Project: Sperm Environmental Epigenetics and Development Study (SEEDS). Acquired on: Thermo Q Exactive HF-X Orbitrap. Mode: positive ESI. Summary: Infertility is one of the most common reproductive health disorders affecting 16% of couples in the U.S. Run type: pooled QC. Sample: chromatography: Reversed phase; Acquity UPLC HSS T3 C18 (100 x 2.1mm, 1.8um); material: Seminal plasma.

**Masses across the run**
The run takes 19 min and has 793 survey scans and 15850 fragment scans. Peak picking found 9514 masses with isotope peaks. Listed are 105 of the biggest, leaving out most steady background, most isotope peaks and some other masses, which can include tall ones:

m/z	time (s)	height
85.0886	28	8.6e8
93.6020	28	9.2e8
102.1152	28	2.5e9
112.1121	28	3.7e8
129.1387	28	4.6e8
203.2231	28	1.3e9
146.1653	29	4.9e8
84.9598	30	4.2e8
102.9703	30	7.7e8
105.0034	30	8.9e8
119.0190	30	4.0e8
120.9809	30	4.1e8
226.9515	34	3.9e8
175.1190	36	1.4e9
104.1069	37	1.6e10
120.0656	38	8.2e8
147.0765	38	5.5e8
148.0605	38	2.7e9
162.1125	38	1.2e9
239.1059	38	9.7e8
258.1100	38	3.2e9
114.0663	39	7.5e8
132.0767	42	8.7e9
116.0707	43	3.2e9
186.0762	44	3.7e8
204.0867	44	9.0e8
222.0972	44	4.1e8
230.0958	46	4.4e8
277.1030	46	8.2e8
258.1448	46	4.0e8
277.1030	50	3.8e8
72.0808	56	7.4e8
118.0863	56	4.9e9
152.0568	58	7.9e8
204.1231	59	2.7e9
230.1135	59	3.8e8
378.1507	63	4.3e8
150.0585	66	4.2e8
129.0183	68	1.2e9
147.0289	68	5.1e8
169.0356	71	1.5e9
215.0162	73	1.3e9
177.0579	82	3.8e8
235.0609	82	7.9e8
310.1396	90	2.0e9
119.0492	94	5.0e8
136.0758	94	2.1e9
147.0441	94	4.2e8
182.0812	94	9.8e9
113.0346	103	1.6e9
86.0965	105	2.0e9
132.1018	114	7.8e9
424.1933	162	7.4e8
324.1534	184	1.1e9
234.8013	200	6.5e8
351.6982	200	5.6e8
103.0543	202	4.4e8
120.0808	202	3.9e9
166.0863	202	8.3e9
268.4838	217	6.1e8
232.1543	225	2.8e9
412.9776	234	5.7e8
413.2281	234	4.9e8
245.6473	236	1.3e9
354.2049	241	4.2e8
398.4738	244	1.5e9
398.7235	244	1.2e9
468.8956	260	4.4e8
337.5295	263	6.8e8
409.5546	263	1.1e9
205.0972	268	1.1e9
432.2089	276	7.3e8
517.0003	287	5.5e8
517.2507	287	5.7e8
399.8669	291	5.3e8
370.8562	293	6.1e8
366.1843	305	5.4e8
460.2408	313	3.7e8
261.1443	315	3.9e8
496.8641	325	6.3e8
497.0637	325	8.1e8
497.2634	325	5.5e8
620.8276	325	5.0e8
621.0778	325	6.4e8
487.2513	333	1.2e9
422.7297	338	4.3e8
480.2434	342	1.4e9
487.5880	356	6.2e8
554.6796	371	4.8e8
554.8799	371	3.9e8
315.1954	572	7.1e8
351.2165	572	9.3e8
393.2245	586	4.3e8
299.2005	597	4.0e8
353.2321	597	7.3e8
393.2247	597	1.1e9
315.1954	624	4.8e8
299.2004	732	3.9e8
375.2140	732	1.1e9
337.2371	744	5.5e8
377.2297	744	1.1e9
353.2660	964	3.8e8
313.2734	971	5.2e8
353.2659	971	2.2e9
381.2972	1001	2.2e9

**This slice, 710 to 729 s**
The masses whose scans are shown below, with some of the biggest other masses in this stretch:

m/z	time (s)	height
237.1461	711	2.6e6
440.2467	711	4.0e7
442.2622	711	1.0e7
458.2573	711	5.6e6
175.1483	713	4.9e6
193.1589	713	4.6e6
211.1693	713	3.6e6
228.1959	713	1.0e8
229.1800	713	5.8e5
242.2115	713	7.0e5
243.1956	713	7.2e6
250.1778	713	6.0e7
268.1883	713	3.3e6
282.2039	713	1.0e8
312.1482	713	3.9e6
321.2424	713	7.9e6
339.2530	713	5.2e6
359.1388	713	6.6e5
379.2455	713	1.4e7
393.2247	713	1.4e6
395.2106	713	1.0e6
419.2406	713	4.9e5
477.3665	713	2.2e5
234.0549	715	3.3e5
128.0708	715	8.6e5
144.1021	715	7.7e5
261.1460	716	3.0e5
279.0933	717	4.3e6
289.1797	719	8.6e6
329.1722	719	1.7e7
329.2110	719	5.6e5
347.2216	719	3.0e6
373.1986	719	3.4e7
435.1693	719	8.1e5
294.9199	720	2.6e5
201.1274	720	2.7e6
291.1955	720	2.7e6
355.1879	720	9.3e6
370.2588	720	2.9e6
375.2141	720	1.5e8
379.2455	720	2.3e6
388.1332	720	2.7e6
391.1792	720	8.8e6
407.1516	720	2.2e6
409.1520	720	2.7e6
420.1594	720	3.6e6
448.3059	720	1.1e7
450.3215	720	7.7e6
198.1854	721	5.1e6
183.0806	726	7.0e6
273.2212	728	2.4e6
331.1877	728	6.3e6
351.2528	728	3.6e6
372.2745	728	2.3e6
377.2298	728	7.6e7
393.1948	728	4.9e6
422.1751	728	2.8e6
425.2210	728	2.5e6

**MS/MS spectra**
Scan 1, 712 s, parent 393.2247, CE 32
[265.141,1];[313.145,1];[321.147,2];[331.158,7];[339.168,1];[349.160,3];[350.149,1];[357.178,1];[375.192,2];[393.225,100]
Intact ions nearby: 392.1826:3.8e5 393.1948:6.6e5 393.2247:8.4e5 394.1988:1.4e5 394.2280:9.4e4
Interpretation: Composition C20H34NaO6+; not identified further. A better scan would help confirm this. The spectrum may be mixed.

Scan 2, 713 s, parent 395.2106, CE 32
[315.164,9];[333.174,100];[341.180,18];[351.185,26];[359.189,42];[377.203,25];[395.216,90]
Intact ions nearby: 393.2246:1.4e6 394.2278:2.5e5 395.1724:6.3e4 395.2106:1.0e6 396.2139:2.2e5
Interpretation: Precursor loses 2 H2O to 359.189, 3 H2O to 341.180.

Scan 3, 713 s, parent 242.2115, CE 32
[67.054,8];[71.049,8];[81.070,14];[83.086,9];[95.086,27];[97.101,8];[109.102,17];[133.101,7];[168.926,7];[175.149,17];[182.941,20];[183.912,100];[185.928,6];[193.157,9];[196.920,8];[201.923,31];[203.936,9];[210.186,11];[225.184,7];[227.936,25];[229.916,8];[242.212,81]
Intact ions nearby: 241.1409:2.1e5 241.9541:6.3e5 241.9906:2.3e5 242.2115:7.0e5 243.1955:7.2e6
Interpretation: Composition C14H28NO2+; not identified further. A better scan would help confirm this. Some main peaks are unassigned, so the spectrum may be mixed. The spectrum may be mixed.

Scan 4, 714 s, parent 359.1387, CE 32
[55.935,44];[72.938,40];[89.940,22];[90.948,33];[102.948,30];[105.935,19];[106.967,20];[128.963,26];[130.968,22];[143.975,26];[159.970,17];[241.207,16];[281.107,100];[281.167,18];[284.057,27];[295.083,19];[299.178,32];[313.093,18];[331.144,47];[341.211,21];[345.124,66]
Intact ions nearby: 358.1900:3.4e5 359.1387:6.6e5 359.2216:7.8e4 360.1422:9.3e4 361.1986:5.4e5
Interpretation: Reads as iron adduct ion (FeC16H28N2O2Na+). Estimated probability 0.58.

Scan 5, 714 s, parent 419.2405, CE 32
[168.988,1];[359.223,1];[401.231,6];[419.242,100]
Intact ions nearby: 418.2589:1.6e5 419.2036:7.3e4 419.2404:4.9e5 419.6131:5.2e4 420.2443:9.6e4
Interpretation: Precursor loses H2O to 401.231. Assigned product ions: 401.231 C22H34NaO5+, 359.223 C22H31O4+. Tentative composition C22H36NaO6+. Estimated probability 0.62.

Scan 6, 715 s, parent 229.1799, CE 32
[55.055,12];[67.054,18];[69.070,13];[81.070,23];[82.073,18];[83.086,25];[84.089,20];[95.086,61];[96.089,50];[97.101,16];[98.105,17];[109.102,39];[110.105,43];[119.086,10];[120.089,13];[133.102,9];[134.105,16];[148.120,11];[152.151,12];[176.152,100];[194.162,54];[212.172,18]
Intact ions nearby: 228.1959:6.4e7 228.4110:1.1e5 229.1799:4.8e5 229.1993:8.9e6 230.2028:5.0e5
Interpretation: Assigned product ions: 109.102 C8H13+, 95.086 C7H11+. Likely formula C13H24O3 ([M+H]+, ion C13H25O3+). Some main peaks are unassigned, so the spectrum may be mixed. The spectrum may be mixed.

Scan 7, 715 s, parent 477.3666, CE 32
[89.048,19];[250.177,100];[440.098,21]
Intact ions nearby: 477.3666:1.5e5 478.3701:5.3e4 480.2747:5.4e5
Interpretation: Likely formula C13H25NO2 ([2M+Na]+, ion C26H50N2NaO4+). Another ion of the same compound would help confirm this. Estimated probability 0.88.

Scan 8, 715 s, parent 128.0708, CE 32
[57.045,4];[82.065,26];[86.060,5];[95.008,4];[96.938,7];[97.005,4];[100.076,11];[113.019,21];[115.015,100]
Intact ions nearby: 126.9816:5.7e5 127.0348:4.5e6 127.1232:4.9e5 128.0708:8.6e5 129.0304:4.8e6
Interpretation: Precursor loses CO to 100.076, CH2O2 to 82.065. Composition C6H10NO2+; not identified further. A better scan would help confirm this. Some main peaks are unassigned, so the spectrum may be mixed.

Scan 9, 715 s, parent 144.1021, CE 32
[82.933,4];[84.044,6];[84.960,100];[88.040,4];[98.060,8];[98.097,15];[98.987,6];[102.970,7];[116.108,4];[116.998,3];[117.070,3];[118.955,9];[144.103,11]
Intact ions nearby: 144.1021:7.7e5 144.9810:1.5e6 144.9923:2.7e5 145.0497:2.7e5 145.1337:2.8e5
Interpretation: Precursor loses CH2O2 to 98.097. Fragment formulas: 98.097 C6H12N+, 98.060 C5H8NO+, 84.044 C4H6NO+. Composition C7H14NO2+; not identified further. Some main peaks are unassigned, so the spectrum may be mixed.

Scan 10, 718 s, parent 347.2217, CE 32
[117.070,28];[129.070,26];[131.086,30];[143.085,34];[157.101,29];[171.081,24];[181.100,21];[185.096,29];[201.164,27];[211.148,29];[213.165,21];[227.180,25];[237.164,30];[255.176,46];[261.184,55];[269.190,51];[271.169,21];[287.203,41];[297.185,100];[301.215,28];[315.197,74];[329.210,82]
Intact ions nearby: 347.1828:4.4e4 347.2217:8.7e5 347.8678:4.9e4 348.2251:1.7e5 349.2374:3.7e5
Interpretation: Precursor loses CH4O to 315.197, C6H10O4 to 201.164. By mass alone: 157.101 C12H13+, 131.086 C10H11+, 129.070 C10H9+, 117.070 C9H9+.

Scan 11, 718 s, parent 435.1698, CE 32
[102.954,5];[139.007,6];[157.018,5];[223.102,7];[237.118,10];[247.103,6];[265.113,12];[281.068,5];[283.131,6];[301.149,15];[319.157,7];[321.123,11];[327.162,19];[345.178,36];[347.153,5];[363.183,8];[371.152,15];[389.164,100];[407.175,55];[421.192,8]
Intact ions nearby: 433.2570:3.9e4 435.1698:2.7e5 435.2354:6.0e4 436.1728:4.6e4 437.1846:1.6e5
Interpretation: Precursor loses CO to 407.175, CH2O2 to 389.164.

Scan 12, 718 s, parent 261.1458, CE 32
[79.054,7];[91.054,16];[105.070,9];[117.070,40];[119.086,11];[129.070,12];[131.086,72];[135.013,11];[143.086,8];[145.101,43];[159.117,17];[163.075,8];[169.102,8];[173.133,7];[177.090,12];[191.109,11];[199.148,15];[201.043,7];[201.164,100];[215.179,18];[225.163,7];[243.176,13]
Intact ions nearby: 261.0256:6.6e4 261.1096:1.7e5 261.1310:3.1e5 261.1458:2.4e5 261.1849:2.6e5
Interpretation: By mass alone: 119.086 C9H11+, 105.070 C8H9+, 91.054 C7H7+, 79.054 C6H7+. The spectrum may be mixed.

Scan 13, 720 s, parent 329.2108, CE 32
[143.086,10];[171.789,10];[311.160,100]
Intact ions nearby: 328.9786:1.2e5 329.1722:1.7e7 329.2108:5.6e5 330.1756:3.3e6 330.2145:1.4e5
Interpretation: Tentative composition C21H29O3+. The spectrum may be mixed.

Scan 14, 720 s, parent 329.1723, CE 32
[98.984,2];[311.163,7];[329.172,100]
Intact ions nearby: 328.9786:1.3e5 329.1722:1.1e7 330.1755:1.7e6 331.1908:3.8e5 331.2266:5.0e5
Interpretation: Precursor loses H2O to 311.163. Tentative composition C18H26NaO4+. Estimated probability 0.54.

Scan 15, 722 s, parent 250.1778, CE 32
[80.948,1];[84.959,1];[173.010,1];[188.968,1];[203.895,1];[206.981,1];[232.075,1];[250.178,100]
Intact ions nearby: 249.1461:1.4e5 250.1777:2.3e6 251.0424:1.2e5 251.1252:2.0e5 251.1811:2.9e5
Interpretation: Comes out with scan 7, and together they fit one molecule, C13H25NO2, as [2M+Na]+ there and [M+Na]+ here. So this ion is probably C13H25NNaO2+.

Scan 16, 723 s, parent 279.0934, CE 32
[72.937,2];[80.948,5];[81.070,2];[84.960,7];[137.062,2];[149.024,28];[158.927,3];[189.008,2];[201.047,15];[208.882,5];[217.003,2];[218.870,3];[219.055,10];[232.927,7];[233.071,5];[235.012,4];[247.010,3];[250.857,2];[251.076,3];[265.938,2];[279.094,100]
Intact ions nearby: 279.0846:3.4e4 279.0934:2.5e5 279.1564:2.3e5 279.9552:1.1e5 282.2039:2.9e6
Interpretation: Precursor loses C6H6 to 201.047. Composition C18H16OP+; not identified further. The spectrum may be mixed.

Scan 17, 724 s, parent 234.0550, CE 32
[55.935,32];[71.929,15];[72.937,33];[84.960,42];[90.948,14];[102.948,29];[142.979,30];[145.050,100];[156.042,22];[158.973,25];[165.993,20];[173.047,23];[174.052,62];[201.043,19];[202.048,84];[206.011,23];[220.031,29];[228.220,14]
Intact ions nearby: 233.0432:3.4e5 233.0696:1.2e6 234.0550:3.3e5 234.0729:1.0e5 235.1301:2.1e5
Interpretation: Precursor loses C5H8 to 165.993. By mass alone: 145.050 C6H9O4+.

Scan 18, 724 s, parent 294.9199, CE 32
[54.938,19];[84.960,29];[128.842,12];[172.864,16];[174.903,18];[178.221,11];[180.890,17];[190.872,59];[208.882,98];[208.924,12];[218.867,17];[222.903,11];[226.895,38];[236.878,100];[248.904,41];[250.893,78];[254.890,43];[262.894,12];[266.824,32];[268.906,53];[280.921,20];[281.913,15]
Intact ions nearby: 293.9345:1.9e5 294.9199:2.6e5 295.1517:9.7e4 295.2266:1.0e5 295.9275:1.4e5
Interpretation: Likely inorganic or metal-containing ion. Estimated probability 0.80. The spectrum may be mixed.

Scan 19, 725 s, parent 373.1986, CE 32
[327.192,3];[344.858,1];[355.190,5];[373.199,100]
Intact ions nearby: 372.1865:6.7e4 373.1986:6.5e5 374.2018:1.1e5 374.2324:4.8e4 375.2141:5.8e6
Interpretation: Precursor loses CH2O2 to 327.192. Composition C20H30NaO5+; not identified further.

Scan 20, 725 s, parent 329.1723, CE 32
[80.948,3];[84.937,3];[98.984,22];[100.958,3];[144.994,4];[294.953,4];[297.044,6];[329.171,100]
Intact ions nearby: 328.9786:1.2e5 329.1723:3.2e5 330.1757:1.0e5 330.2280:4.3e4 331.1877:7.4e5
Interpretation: Tentative composition C18H26NaO4+. A better scan would help confirm this.

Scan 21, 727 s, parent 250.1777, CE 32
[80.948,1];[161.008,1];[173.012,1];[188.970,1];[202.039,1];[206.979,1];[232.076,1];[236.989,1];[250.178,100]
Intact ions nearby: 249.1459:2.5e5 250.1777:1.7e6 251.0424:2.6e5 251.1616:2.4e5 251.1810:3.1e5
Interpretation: Appears at about the same time as scan 7, and together they fit one molecule, C13H25NO2, as [2M+Na]+ there and [M+Na]+ here. That would make the ion C13H25NNaO2+.

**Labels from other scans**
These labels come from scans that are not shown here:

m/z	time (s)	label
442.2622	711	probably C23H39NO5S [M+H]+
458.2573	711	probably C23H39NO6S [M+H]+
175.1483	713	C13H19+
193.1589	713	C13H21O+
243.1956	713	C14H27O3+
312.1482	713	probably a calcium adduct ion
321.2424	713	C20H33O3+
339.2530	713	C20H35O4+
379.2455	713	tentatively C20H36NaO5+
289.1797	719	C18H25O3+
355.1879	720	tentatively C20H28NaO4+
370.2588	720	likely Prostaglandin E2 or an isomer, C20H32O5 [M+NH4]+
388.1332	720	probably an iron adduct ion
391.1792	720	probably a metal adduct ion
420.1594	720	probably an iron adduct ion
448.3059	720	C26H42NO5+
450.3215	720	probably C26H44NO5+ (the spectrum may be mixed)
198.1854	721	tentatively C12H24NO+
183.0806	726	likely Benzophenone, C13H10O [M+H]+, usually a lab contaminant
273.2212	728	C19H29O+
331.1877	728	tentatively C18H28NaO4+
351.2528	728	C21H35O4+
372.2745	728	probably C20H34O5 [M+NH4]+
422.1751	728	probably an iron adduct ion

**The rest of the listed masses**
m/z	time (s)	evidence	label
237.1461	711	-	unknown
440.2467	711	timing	probably [M+H-H2O]+ of the molecule that gives 458.2573 (C23H39NO6S)
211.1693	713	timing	probably [M+H-NH3]+ of the molecule that gives 477.3665 (C13H25NO2)
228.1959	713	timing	probably [M+H]+ of the molecule that gives 477.3665 (C13H25NO2)
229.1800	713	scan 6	probably C13H24O3 [M+H]+ (the spectrum may be mixed)
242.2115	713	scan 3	probably C14H28NO2+ (the spectrum may be mixed)
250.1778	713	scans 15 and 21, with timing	probably [M+Na]+ of the molecule that gives 477.3665 (C13H25NO2)
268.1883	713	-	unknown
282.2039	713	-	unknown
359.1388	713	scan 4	probably an iron adduct ion
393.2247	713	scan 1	probably C20H34NaO6+ (the spectrum may be mixed)
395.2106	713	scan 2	unknown
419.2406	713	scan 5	tentatively C22H36NaO6+
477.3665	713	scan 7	probably C13H25NO2 [2M+Na]+
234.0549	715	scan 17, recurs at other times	unknown (perhaps background, or a peak's tail)
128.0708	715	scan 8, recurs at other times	probably C6H10NO2+ (the spectrum may be mixed) (perhaps background, or a peak's tail)
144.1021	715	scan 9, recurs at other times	probably C7H14NO2+ (the spectrum may be mixed) (perhaps background, or a peak's tail)
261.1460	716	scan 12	unknown
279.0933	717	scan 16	probably C18H16OP+ (the spectrum may be mixed)
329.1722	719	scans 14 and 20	tentatively C18H26NaO4+
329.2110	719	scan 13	tentatively C21H29O3+ (the spectrum may be mixed)
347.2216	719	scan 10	unknown
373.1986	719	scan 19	probably C20H30NaO5+
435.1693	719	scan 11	unknown
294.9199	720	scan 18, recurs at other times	probably an inorganic or metal-containing ion (perhaps background, or a peak's tail)
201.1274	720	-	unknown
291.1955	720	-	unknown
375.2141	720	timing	probably [M+Na]+ of the molecule that gives 370.2588 (likely Prostaglandin E2 or an isomer)
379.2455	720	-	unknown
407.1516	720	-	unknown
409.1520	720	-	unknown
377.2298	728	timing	probably [M+Na]+ of the molecule that gives 372.2745 (C20H34O5)
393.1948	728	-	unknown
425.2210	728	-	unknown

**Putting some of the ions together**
- At 711 s, 2 masses probably come from one molecule, C23H39NO6S: 458.2573 [M+H]+ and 440.2467 [M+H-H2O]+.
- At 713 s, 4 masses probably come from one molecule, C13H25NO2: 477.3665 [2M+Na]+, 228.1959 [M+H]+, 250.1778 [M+Na]+ and 211.1693 [M+H-NH3]+.
- At 720 s, 2 masses probably come from one molecule, likely Prostaglandin E2 or an isomer (C20H32O5): 370.2588 [M+NH4]+ and 375.2141 [M+Na]+.
- At 728 s, 2 masses probably come from one molecule, C20H34O5: 372.2745 [M+NH4]+ and 377.2298 [M+Na]+.